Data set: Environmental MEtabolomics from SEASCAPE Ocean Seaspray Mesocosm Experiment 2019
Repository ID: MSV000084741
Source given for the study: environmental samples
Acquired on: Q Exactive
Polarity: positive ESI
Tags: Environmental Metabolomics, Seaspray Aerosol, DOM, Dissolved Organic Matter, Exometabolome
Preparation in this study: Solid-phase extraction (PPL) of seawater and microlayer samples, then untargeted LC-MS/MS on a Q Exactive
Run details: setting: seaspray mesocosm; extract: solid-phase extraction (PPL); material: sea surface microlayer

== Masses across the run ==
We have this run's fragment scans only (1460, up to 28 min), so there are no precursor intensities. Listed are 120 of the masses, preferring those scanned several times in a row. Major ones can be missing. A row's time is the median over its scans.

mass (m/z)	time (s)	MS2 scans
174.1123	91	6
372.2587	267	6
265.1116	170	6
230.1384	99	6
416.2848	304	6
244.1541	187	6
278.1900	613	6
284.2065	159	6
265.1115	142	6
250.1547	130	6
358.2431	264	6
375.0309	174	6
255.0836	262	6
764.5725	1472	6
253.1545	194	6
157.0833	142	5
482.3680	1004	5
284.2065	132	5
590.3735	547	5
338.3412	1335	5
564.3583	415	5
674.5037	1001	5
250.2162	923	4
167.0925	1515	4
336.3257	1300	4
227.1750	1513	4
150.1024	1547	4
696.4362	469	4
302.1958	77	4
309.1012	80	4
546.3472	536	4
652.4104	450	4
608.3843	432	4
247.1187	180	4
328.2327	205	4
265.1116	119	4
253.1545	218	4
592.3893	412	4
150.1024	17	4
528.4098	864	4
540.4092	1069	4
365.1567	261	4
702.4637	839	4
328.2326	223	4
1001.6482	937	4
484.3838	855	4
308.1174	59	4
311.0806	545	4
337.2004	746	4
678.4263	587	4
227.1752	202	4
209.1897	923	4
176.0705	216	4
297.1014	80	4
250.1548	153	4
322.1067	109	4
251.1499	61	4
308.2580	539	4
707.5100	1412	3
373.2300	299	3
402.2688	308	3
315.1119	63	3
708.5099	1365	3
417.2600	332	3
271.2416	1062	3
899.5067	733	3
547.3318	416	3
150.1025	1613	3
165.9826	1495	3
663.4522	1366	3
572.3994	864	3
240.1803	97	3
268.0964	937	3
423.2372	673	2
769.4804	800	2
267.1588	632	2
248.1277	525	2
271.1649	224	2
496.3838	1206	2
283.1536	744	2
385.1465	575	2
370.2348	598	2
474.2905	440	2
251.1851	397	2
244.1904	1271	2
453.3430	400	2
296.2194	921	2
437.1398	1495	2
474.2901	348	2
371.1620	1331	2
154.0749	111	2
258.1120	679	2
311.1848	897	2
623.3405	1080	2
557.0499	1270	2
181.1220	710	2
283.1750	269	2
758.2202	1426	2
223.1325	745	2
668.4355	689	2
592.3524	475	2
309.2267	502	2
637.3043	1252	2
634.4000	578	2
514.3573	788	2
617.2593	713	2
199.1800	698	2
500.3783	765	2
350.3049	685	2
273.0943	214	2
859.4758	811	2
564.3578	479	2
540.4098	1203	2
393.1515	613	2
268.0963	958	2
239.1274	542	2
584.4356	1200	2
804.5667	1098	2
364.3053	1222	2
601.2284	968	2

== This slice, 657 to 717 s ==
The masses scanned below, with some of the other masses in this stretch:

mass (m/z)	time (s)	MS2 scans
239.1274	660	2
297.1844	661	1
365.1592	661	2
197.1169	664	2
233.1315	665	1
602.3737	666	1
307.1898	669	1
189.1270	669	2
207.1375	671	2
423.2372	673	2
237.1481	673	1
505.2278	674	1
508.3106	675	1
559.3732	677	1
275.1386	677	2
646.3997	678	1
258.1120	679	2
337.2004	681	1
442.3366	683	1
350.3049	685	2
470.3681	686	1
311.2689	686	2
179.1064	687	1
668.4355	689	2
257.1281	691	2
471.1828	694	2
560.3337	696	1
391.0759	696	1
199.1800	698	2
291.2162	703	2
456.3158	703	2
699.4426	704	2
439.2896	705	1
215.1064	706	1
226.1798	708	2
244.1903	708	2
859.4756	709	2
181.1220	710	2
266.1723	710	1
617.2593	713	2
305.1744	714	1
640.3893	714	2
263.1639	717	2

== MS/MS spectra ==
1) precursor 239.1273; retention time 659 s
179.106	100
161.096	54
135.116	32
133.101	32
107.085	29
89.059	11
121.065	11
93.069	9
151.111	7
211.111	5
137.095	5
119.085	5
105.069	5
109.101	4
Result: C13H19O4+; most likely C13H18O4 as [M+H]+. No structure assigned.
Ranked candidates for C13H18O4 [M+H]+: CC(=O)OC1CC(C)(C)C2=CC(=O)OC2(C)C1 (in silico) 0.17; CC(=O)OC1CCC2(C)OC(=O)C=C2C1(C)C 0.08; not listed 0.75
Annotated peaks: 89.059: C4H9O2+; 93.069: C7H9+; 105.069: C8H9+; 107.085: C8H11+; 119.085: C9H11+; 121.065: C8H9O+; 133.101: C10H13+; 135.116: C10H15+; 137.095: C9H13O+; 151.111: C10H15O+ (C3H4O3 lost); 161.096: C11H13O+ (C2H6O3 lost); 179.106: C11H15O2+ (C2H4O2 lost)

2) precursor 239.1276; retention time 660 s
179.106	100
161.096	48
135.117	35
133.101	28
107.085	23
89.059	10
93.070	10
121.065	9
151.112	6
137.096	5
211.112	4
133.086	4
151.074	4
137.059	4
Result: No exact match. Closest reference: Loliolide, CC1(C)CC(O)CC2(C)OC(=O)C=C12 ([M+H]+ 197.1172), shifted by +42.0106 (+C2H2O). That gives C13H18O4 ([M+H]+). Probably an acetyl group added; the site is not known. The scaffold is a hypothesis.
Annotated peaks: 93.070: C7H9+; 107.085: C8H11+; 121.065: C8H9O+; 133.101: C10H13+; 135.117: C10H15+; 137.059: C8H9O2+; 137.096: C9H13O+; 151.074: C9H11O2+ (C4H8O2 lost); 151.112: C10H15O+ (C3H4O3 lost); 161.096: C11H13O+ (C2H6O3 lost); 179.106: C11H15O2+ (C2H4O2 lost)

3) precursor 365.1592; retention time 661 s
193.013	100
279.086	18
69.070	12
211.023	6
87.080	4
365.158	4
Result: Ion formula probably C19H25O7+.
Annotated peaks: 69.070: C5H9+; 193.013: C9H5O5+; 211.023: C9H7O6+; 279.086: C14H15O6+ (C5H10O lost); 365.158: precursor

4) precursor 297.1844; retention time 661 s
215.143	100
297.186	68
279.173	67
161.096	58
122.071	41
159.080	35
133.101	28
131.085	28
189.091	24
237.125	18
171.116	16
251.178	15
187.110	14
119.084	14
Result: Mass differences fit H2O to 279.173, CH2O2 to 251.178. Formula candidates: C20H25O2+ 0.95. Assuming C20H25O2+: assigned product ions: 279.173 C20H23O+, 251.178 C19H23+, 215.143 C15H19O+, 189.091 C12H13O2+, 171.116 C13H15+, 161.096 C11H13O+, 159.080 C11H11O+, 133.101 C10H13+, 131.085 C10H11+, 119.084 C9H11+.

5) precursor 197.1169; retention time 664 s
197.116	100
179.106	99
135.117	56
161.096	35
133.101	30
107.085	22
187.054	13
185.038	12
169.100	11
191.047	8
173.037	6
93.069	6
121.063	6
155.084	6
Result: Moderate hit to Loliolide, C1(O)CC(C)(C)C2=CC(=O)OC2(C)C1; C11H16O3 as [M+H]+. The formula is firmer than the structure.
Annotated peaks: 93.069: C7H9+; 107.085: C8H11+ (C3H6O3 lost); 133.101: C10H13+ (CH2O2 + H2O lost); 135.117: C10H15+ (CH2O3 lost); 161.096: C11H13O+ (2 H2O lost); 179.106: C11H15O2+ (H2O lost); 197.116: precursor

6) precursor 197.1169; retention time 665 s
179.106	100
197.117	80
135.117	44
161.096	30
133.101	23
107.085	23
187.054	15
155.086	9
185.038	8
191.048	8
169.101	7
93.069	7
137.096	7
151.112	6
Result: Formula C11H16O3, ion [M+H]+. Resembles Loliolide (CC1(C)CC(O)CC2(C)OC(=O)C=C12) but not peak for peak; possibly an isomer.
Annotated peaks: 93.069: C7H9+; 107.085: C8H11+ (C3H6O3 lost); 133.101: C10H13+ (CH2O2 + H2O lost); 135.117: C10H15+ (CH2O3 lost); 137.096: C9H13O+ (C2H4O2 lost); 151.112: C10H15O+ (CH2O2 lost); 161.096: C11H13O+ (2 H2O lost); 179.106: C11H15O2+ (H2O lost); 197.117: precursor

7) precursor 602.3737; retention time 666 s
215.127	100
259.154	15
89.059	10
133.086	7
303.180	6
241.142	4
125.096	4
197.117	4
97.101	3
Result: C27H56NO13+; most likely C27H52O13 as [M+NH4]+. No structure assigned.
Ranked candidates for C27H52O13 [M+NH4]+: O=C(O)CCCCCCCC(=O)OCCOCCOCCOCCOCCOCCOCCOCCOCCO (in silico) 0.15; O=C(CCCCCCCC(=O)OCCOCCOCCOCCOCCO)OCCOCCOCCOCCO (in silico) 0.07; not listed 0.78
Annotated peaks: 89.059: C4H9O2+; 133.086: C6H13O3+; 215.127: C11H19O4+; 259.154: C13H23O5+; 303.180: C15H27O6+

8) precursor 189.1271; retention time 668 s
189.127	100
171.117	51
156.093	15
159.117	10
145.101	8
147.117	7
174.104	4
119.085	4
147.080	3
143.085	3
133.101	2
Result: Ion formula C13H17O+; adduct and structure open.
Annotated peaks: 119.085: C9H11+ (C4H6O lost); 133.101: C10H13+ (C3H4O lost); 143.085: C11H11+ (C2H6O lost); 145.101: C11H13+ (C2H4O lost); 147.080: C10H11O+ (C3H6 lost); 147.117: C11H15+ (C2H2O lost); 156.093: C12H12+•; 159.117: C12H15+ (CH2O lost); 171.117: C13H15+ (H2O lost); 189.127: precursor

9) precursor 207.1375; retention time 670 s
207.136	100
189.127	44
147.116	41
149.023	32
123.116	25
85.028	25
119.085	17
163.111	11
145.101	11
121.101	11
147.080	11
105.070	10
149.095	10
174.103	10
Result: Ion formula C13H19O2+; adduct and structure open.
Annotated peaks: 85.028: C4H5O2+; 105.070: C8H9+; 119.085: C9H11+ (C4H8O2 lost); 121.101: C9H13+ (C4H6O2 lost); 123.116: C9H15+ (C4H4O2 lost); 145.101: C11H13+ (C2H6O2 lost); 147.080: C10H11O+ (C3H8O lost); 147.116: C11H15+ (C2H4O2 lost); 149.095: C10H13O+ (C3H6O lost); 163.111: C11H15O+ (C2H4O lost); 174.103: C12H14O+•; 189.127: C13H17O+ (H2O lost); 207.136: precursor

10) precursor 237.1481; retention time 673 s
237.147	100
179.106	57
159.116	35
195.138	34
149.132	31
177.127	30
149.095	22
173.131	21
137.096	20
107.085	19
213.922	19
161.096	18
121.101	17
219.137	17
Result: Ion formula C14H21O3+; adduct and structure open.
Annotated peaks: 107.085: C8H11+; 121.101: C9H13+; 137.096: C9H13O+; 149.095: C10H13O+ (C4H8O2 lost); 149.132: C11H17+ (C3H4O3 lost); 159.116: C12H15+ (C2H6O3 lost); 161.096: C11H13O+ (C3H8O2 lost); 173.131: C13H17+ (CH2O2 + H2O lost); 177.127: C12H17O+ (C2H4O2 lost); 179.106: C11H15O2+ (C3H6O lost); 195.138: C12H19O2+ (C2H2O lost); 219.137: C14H19O2+ (H2O lost); 237.147: precursor

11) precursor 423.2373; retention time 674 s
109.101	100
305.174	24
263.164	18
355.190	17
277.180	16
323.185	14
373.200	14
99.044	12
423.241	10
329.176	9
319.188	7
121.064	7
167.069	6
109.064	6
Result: Ion formula C23H35O7+; adduct and structure open.
Annotated peaks: 99.044: C5H7O2+; 109.064: C7H9O+; 109.101: C8H13+; 121.064: C8H9O+; 167.069: C9H11O3+; 263.164: C16H23O3+; 277.180: C17H25O3+; 305.174: C18H25O4+; 319.188: C19H27O4+; 323.185: C18H27O5+; 355.190: C22H27O4+; 373.200: C22H29O5+; 423.241: precursor

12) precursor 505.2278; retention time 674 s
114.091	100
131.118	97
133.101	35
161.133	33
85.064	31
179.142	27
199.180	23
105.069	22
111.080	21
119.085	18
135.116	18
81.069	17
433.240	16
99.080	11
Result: By mass alone: 161.133 C12H17+, 135.116 C10H15+, 133.101 C10H13+, 131.118 C6H15N2O+, 119.085 C9H11+, 114.091 C6H12NO+, 111.080 C7H11O+, 105.069 C8H9+, 99.080 C6H11O+, 85.064 C5H9O+, 81.069 C6H9+.

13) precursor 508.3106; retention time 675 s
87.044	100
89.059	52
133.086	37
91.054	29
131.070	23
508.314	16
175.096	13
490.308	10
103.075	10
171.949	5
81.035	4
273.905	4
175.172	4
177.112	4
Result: Ion formula probably C24H46NO10+.
Ranked candidates for C24H42O10 [M+NH4]+: OCCOCCOCCOCCOCCOCCOCCOCCOCCOc1ccccc1 0.15; not listed 0.85
Annotated peaks: 87.044: C4H7O2+; 89.059: C4H9O2+; 91.054: C7H7+; 103.075: C5H11O2+; 131.070: C6H11O3+; 133.086: C6H13O3+; 175.096: C8H15O4+; 177.112: C8H17O4+; 508.314: precursor

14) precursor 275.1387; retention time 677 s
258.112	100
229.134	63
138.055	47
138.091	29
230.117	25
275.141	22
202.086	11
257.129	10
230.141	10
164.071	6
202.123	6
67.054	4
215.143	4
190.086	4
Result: Ion formula C15H19N2O3+; adduct and structure open.
Annotated peaks: 67.054: C5H7+; 138.055: C7H8NO2+; 138.091: C8H12NO+; 164.071: C9H10NO2+; 202.086: C12H12NO2+ (C3H7NO lost); 202.123: C13H16NO+ (C2H3NO2 lost); 229.134: C14H17N2O+ (CH2O2 lost); 230.117: C14H16NO2+ (CH3NO lost); 258.112: C15H16NO3+ (NH3 lost); 275.141: precursor

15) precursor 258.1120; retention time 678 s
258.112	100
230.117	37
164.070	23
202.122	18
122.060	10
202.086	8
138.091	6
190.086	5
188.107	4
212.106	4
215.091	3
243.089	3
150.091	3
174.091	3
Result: Ion formula C15H16NO3+; adduct and structure open.
Annotated peaks: 122.060: C7H8NO+; 138.091: C8H12NO+; 150.091: C9H12NO+; 164.070: C9H10NO2+ (C6H6O lost); 174.091: C11H12NO+ (C4H4O2 lost); 188.107: C12H14NO+ (C3H2O2 lost); 190.086: C11H12NO2+ (C4H4O lost); 202.086: C12H12NO2+ (C3H4O lost); 202.122: C13H16NO+ (C2O2 lost); 212.106: C14H14NO+ (CH2O2 lost); 230.117: C14H16NO2+ (CO lost); 258.112: precursor

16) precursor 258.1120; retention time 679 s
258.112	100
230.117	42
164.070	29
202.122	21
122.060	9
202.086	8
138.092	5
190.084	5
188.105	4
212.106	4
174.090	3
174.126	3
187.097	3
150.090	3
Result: Ion formula C15H16NO3+; adduct and structure open.
Annotated peaks: 122.060: C7H8NO+; 138.092: C8H12NO+; 150.090: C9H12NO+; 164.070: C9H10NO2+ (C6H6O lost); 174.090: C11H12NO+ (C4H4O2 lost); 202.086: C12H12NO2+ (C3H4O lost); 202.122: C13H16NO+ (C2O2 lost); 212.106: C14H14NO+ (CH2O2 lost); 230.117: C14H16NO2+ (CO lost); 258.112: precursor

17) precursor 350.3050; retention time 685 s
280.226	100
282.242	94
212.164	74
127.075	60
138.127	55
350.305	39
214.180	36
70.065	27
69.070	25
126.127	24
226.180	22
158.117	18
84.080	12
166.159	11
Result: Ion formula C22H40NO2+; adduct and structure open.
Annotated peaks: 69.070: C5H9+; 70.065: C4H8N+; 84.080: C5H10N+; 126.127: C8H16N+; 127.075: C7H11O2+; 138.127: C9H16N+; 158.117: C8H16NO2+; 166.159: C11H20N+; 212.164: C12H22NO2+; 214.180: C12H24NO2+; 226.180: C13H24NO2+; 280.226: C17H30NO2+ (C5H10 lost); 282.242: C17H32NO2+ (C5H8 lost); 350.305: precursor

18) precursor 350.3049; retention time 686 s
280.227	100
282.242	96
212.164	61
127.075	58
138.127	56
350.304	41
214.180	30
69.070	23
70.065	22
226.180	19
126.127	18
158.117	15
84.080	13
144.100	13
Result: Ion formula C22H40NO2+; adduct and structure open.
Annotated peaks: 69.070: C5H9+; 70.065: C4H8N+; 84.080: C5H10N+; 126.127: C8H16N+; 127.075: C7H11O2+; 138.127: C9H16N+; 158.117: C8H16NO2+; 212.164: C12H22NO2+; 214.180: C12H24NO2+; 226.180: C13H24NO2+; 280.227: C17H30NO2+ (C5H10 lost); 282.242: C17H32NO2+ (C5H8 lost); 350.304: precursor

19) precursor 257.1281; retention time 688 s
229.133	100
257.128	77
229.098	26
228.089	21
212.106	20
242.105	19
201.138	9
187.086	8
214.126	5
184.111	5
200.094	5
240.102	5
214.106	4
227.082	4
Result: Ion formula C15H17N2O2+; adduct and structure open.
Annotated peaks: 184.111: C13H14N+ (C2H3NO2 lost); 187.086: C11H11N2O+ (C4H6O lost); 201.138: C13H17N2+ (C2O2 lost); 212.106: C14H14NO+ (CH3NO lost); 228.089: C13H12N2O2+•; 229.133: C14H17N2O+ (CO lost); 240.102: C15H14NO2+ (NH3 lost); 242.105: C14H14N2O2+•; 257.128: precursor

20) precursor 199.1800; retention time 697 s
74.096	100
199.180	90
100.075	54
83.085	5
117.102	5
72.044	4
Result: C11H23N2O+; most likely C11H22N2O as [M+H]+. No structure assigned. Class: Organic carbonic acids and derivatives.
Ranked candidates for C11H22N2O [M+H]+: 3-cyclohexyl-1,1-diethylurea, CCN(CC)C(=O)NC1CCCCC1 0.20; not listed 0.80
Annotated peaks: 74.096: C4H12N+; 83.085: C6H11+; 100.075: C5H10NO+ (C6H13N lost); 117.102: C5H13N2O+ (C6H10 lost); 199.180: precursor

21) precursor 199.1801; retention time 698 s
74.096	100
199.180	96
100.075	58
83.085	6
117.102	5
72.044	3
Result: C11H23N2O+; most likely C11H22N2O as [M+H]+. No structure assigned.
Ranked candidates for C11H22N2O [M+H]+: 3-cyclohexyl-1,1-diethylurea, CCN(CC)C(=O)NC1CCCCC1 0.20; not listed 0.80
Annotated peaks: 74.096: C4H12N+; 83.085: C6H11+; 100.075: C5H10NO+ (C6H13N lost); 117.102: C5H13N2O+ (C6H10 lost); 199.180: precursor

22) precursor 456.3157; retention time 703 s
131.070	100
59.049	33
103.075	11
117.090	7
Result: C21H46NO9+; most likely C21H42O9 as [M+NH4]+. No structure assigned.
Ranked candidates for C21H42O9 [M+NH4]+: CC(O)COC(C)COC(C)COC(C)COC(C)COC(C)COC(C)C(=O)O (in silico) 0.15; CC(O)COC(C)COC(C)COC(C)COC(C)COC(C)COCCC(=O)O 0.05; not listed 0.80
Annotated peaks: 59.049: C3H7O+; 103.075: C5H11O2+; 131.070: C6H11O3+

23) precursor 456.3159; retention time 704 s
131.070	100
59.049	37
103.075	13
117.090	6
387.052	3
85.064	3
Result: C21H46NO9+; most likely C21H42O9 as [M+NH4]+. No structure assigned.
Ranked candidates for C21H42O9 [M+NH4]+: CC(O)COC(C)COC(C)COC(C)COC(C)COC(C)COC(C)C(=O)O (in silico) 0.15; CC(O)COC(C)COC(C)COC(C)COC(C)COC(C)COCCC(=O)O 0.05; not listed 0.80
Annotated peaks: 59.049: C3H7O+; 103.075: C5H11O2+; 117.090: C6H13O2+; 131.070: C6H11O3+

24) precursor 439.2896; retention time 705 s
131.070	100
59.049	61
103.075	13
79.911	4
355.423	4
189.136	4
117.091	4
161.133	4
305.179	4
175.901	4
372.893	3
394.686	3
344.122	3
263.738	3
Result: Comes out with scan 22, and the two masses fit one molecule, C21H42O9, as [M+NH4]+ there and [M+H]+ here. So this ion is probably C21H43O9+.
Annotated peaks: 59.049: C3H7O+; 103.075: C5H11O2+; 131.070: C6H11O3+

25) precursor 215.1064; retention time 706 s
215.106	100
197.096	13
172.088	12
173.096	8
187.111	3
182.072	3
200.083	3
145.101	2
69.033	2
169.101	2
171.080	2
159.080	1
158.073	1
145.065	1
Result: Ion formula C14H15O2+; adduct and structure open.
Annotated peaks: 69.033: C4H5O+; 145.065: C10H9O+ (C4H6O lost); 145.101: C11H13+ (C3H2O2 lost); 159.080: C11H11O+ (C3H4O lost); 169.101: C13H13+ (CH2O2 lost); 171.080: C12H11O+ (C2H4O lost); 172.088: C12H12O+•; 173.096: C12H13O+ (C2H2O lost); 182.072: C13H10O+•; 187.111: C13H15O+ (CO lost); 197.096: C14H13O+ (H2O lost); 200.083: C13H12O2+•; 215.106: precursor

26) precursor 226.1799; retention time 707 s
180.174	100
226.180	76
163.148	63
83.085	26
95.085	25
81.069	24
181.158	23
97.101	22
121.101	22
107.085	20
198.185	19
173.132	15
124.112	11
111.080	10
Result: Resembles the [M+H-H2O]+ spectrum of Brassylic acid (O=C(O)CCCCCCCCCCCC(=O)O, m/z 227.1642); the precursor differs by +HN -O. Ion formula C13H24NO2+. The link is tentative.
Annotated peaks: 81.069: C6H9+; 83.085: C6H11+; 95.085: C7H11+; 97.101: C7H13+; 107.085: C8H11+; 111.080: C7H11O+; 121.101: C9H13+; 124.112: C8H14N+; 163.148: C12H19+ (CH5NO2 lost); 173.132: C13H17+ (2 H2O + NH3 lost); 180.174: C12H22N+ (CH2O2 lost); 181.158: C12H21O+ (CH3NO lost); 226.180: precursor

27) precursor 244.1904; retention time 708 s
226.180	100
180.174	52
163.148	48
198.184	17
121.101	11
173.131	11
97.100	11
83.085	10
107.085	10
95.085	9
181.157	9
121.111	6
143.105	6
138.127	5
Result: C13H26NO3+; most likely C13H25NO3 as [M+H]+. No structure assigned.
Ranked candidates for C13H25NO3 [M+H]+: 13-amino-13-oxotridecanoic acid, NC(=O)CCCCCCCCCCCC(=O)O (in silico) 0.21; not listed 0.79
Annotated peaks: 83.085: C6H11+; 95.085: C7H11+; 97.100: C7H13+; 107.085: C8H11+; 121.101: C9H13+; 138.127: C9H16N+; 143.105: C8H15O2+; 163.148: C12H19+; 180.174: C12H22N+ (CH2O2 + H2O lost); 181.157: C12H21O+ (CH5NO2 lost); 198.184: C12H24NO+ (CH2O2 lost); 226.180: C13H24NO2+ (H2O lost)

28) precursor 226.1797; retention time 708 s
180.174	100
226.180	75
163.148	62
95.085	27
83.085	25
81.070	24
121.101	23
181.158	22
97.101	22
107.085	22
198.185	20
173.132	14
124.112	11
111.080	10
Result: Comes out with scan 27, and the two masses fit one molecule, C13H25NO3, as [M+H]+ there and [M+H-H2O]+ here. That would make the ion C13H24NO2+.
Annotated peaks: 81.070: C6H9+; 83.085: C6H11+; 95.085: C7H11+; 97.101: C7H13+; 107.085: C8H11+; 111.080: C7H11O+; 121.101: C9H13+; 124.112: C8H14N+; 163.148: C12H19+ (CH5NO2 lost); 173.132: C13H17+ (2 H2O + NH3 lost); 180.174: C12H22N+ (CH2O2 lost); 181.158: C12H21O+ (CH3NO lost); 226.180: precursor

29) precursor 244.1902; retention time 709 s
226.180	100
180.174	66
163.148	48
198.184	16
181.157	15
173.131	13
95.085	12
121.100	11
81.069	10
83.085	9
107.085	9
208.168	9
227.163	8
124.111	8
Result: Ion formula C13H26NO3+; adduct and structure open.
Annotated peaks: 81.069: C6H9+; 83.085: C6H11+; 95.085: C7H11+; 107.085: C8H11+; 121.100: C9H13+; 124.111: C8H14N+; 163.148: C12H19+; 173.131: C13H17+; 180.174: C12H22N+ (CH2O2 + H2O lost); 181.157: C12H21O+ (CH5NO2 lost); 226.180: C13H24NO2+ (H2O lost); 227.163: C13H23O3+ (NH3 lost)

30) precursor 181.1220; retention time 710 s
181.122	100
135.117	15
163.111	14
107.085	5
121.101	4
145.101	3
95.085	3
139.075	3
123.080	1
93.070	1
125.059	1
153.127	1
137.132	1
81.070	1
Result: Putatively Dihydroactinidiolide (C11H16O2, [M+H]+): CC1(C)CCCC2(C)OC(=O)C=C12.
Annotated peaks: 81.070: C6H9+; 93.070: C7H9+ (C4H8O2 lost); 95.085: C7H11+ (C4H6O2 lost); 107.085: C8H11+ (C3H6O2 lost); 121.101: C9H13+ (C2H4O2 lost); 123.080: C8H11O+ (C3H6O lost); 125.059: C7H9O2+ (C4H8 lost); 135.117: C10H15+ (CH2O2 lost); 137.132: C10H17+ (CO2 lost); 139.075: C8H11O2+ (C3H6 lost); 145.101: C11H13+ (2 H2O lost); 153.127: C10H17O+ (CO lost); 163.111: C11H15O+ (H2O lost); 181.122: precursor

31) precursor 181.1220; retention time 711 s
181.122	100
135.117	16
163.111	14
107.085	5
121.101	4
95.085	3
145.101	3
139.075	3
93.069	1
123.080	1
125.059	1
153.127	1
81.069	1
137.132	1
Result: Dihydroactinidiolide, C11H16O2, [M+H]+, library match (level 2). SMILES CC1(C)CCCC2(C)OC(=O)C=C12.
Annotated peaks: 81.069: C6H9+; 93.069: C7H9+ (C4H8O2 lost); 95.085: C7H11+ (C4H6O2 lost); 107.085: C8H11+ (C3H6O2 lost); 121.101: C9H13+ (C2H4O2 lost); 123.080: C8H11O+ (C3H6O lost); 125.059: C7H9O2+ (C4H8 lost); 135.117: C10H15+ (CH2O2 lost); 137.132: C10H17+ (CO2 lost); 139.075: C8H11O2+ (C3H6 lost); 145.101: C11H13+ (2 H2O lost); 153.127: C10H17O+ (CO lost); 163.111: C11H15O+ (H2O lost); 181.122: precursor

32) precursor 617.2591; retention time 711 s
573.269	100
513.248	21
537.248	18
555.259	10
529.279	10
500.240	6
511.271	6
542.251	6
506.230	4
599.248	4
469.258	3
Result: C33H37N4O8+; most likely C33H36N4O8 as [M+H]+. No structure assigned.
Annotated peaks: 529.279: C31H37N4O4+ (C2O4 lost); 555.259: C32H35N4O5+ (CH2O3 lost); 573.269: C32H37N4O6+ (CO2 lost)

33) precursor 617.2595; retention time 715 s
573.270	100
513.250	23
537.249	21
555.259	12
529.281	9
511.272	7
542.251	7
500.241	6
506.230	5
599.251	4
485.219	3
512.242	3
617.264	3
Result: C33H37N4O8+; most likely C33H36N4O8 as [M+H]+. No structure assigned. Class: Tetrapyrroles and derivatives.
Annotated peaks: 500.241: C31H34NO5+; 513.250: C32H35NO5+•; 529.281: C31H37N4O4+ (C2O4 lost); 537.249: C32H33N4O4+ (CH4O4 lost); 555.259: C32H35N4O5+ (CH2O3 lost); 573.270: C32H37N4O6+ (CO2 lost); 617.264: precursor

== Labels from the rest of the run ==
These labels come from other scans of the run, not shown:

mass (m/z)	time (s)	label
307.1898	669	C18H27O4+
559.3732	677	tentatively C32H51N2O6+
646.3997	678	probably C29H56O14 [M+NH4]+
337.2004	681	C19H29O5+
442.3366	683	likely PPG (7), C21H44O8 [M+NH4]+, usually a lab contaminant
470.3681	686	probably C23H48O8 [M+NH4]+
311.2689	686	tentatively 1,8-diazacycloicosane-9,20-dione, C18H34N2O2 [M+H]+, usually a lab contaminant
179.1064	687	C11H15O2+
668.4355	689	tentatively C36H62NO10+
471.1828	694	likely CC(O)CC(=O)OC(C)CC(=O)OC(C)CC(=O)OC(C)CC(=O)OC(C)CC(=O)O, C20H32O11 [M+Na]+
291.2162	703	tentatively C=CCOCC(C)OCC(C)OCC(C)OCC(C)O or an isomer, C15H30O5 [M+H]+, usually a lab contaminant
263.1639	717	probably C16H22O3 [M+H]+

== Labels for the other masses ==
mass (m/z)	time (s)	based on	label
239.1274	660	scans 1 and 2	probably C13H18O4 [M+H]+
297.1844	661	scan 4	unlabelled
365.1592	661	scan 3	tentatively C19H25O7+
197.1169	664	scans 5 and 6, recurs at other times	tentatively Loliolide or an isomer, C11H16O3 [M+H]+ (perhaps background, or a peak's tail)
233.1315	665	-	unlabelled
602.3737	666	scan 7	probably C27H52O13 [M+NH4]+
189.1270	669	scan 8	C13H17O+
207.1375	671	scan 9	C13H19O2+
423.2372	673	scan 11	C23H35O7+
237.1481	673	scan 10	C14H21O3+
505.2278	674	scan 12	unlabelled
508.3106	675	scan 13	tentatively C24H46NO10+
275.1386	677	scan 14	C15H19N2O3+
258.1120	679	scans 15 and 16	C15H16NO3+
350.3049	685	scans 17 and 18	C22H40NO2+
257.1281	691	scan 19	C15H17N2O2+
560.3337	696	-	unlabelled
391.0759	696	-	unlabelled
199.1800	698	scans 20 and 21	probably C11H22N2O [M+H]+
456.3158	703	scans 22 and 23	probably C21H42O9 [M+NH4]+
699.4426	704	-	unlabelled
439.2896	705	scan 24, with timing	probably [M+H]+ of the molecule that gives 456.3158 (C21H42O9)
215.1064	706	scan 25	C14H15O2+
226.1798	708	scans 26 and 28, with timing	probably [M+H-H2O]+ of the molecule that gives 244.1903 (C13H25NO3)
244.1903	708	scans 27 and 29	probably C13H25NO3 [M+H]+
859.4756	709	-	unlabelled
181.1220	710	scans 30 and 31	putatively Dihydroactinidiolide, C11H16O2 [M+H]+
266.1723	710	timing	probably [M+Na]+ of the molecule that gives 244.1903 (C13H25NO3)
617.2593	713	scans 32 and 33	probably C33H36N4O8 [M+H]+
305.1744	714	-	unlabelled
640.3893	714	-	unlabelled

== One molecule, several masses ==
- At 703 s, 2 masses probably come from one molecule, C21H42O9: 456.3158 [M+NH4]+ and 439.2896 [M+H]+.
- At 708 s, 3 masses probably come from one molecule, C13H25NO3: 244.1903 [M+H]+, 266.1723 [M+Na]+ and 226.1798 [M+H-H2O]+.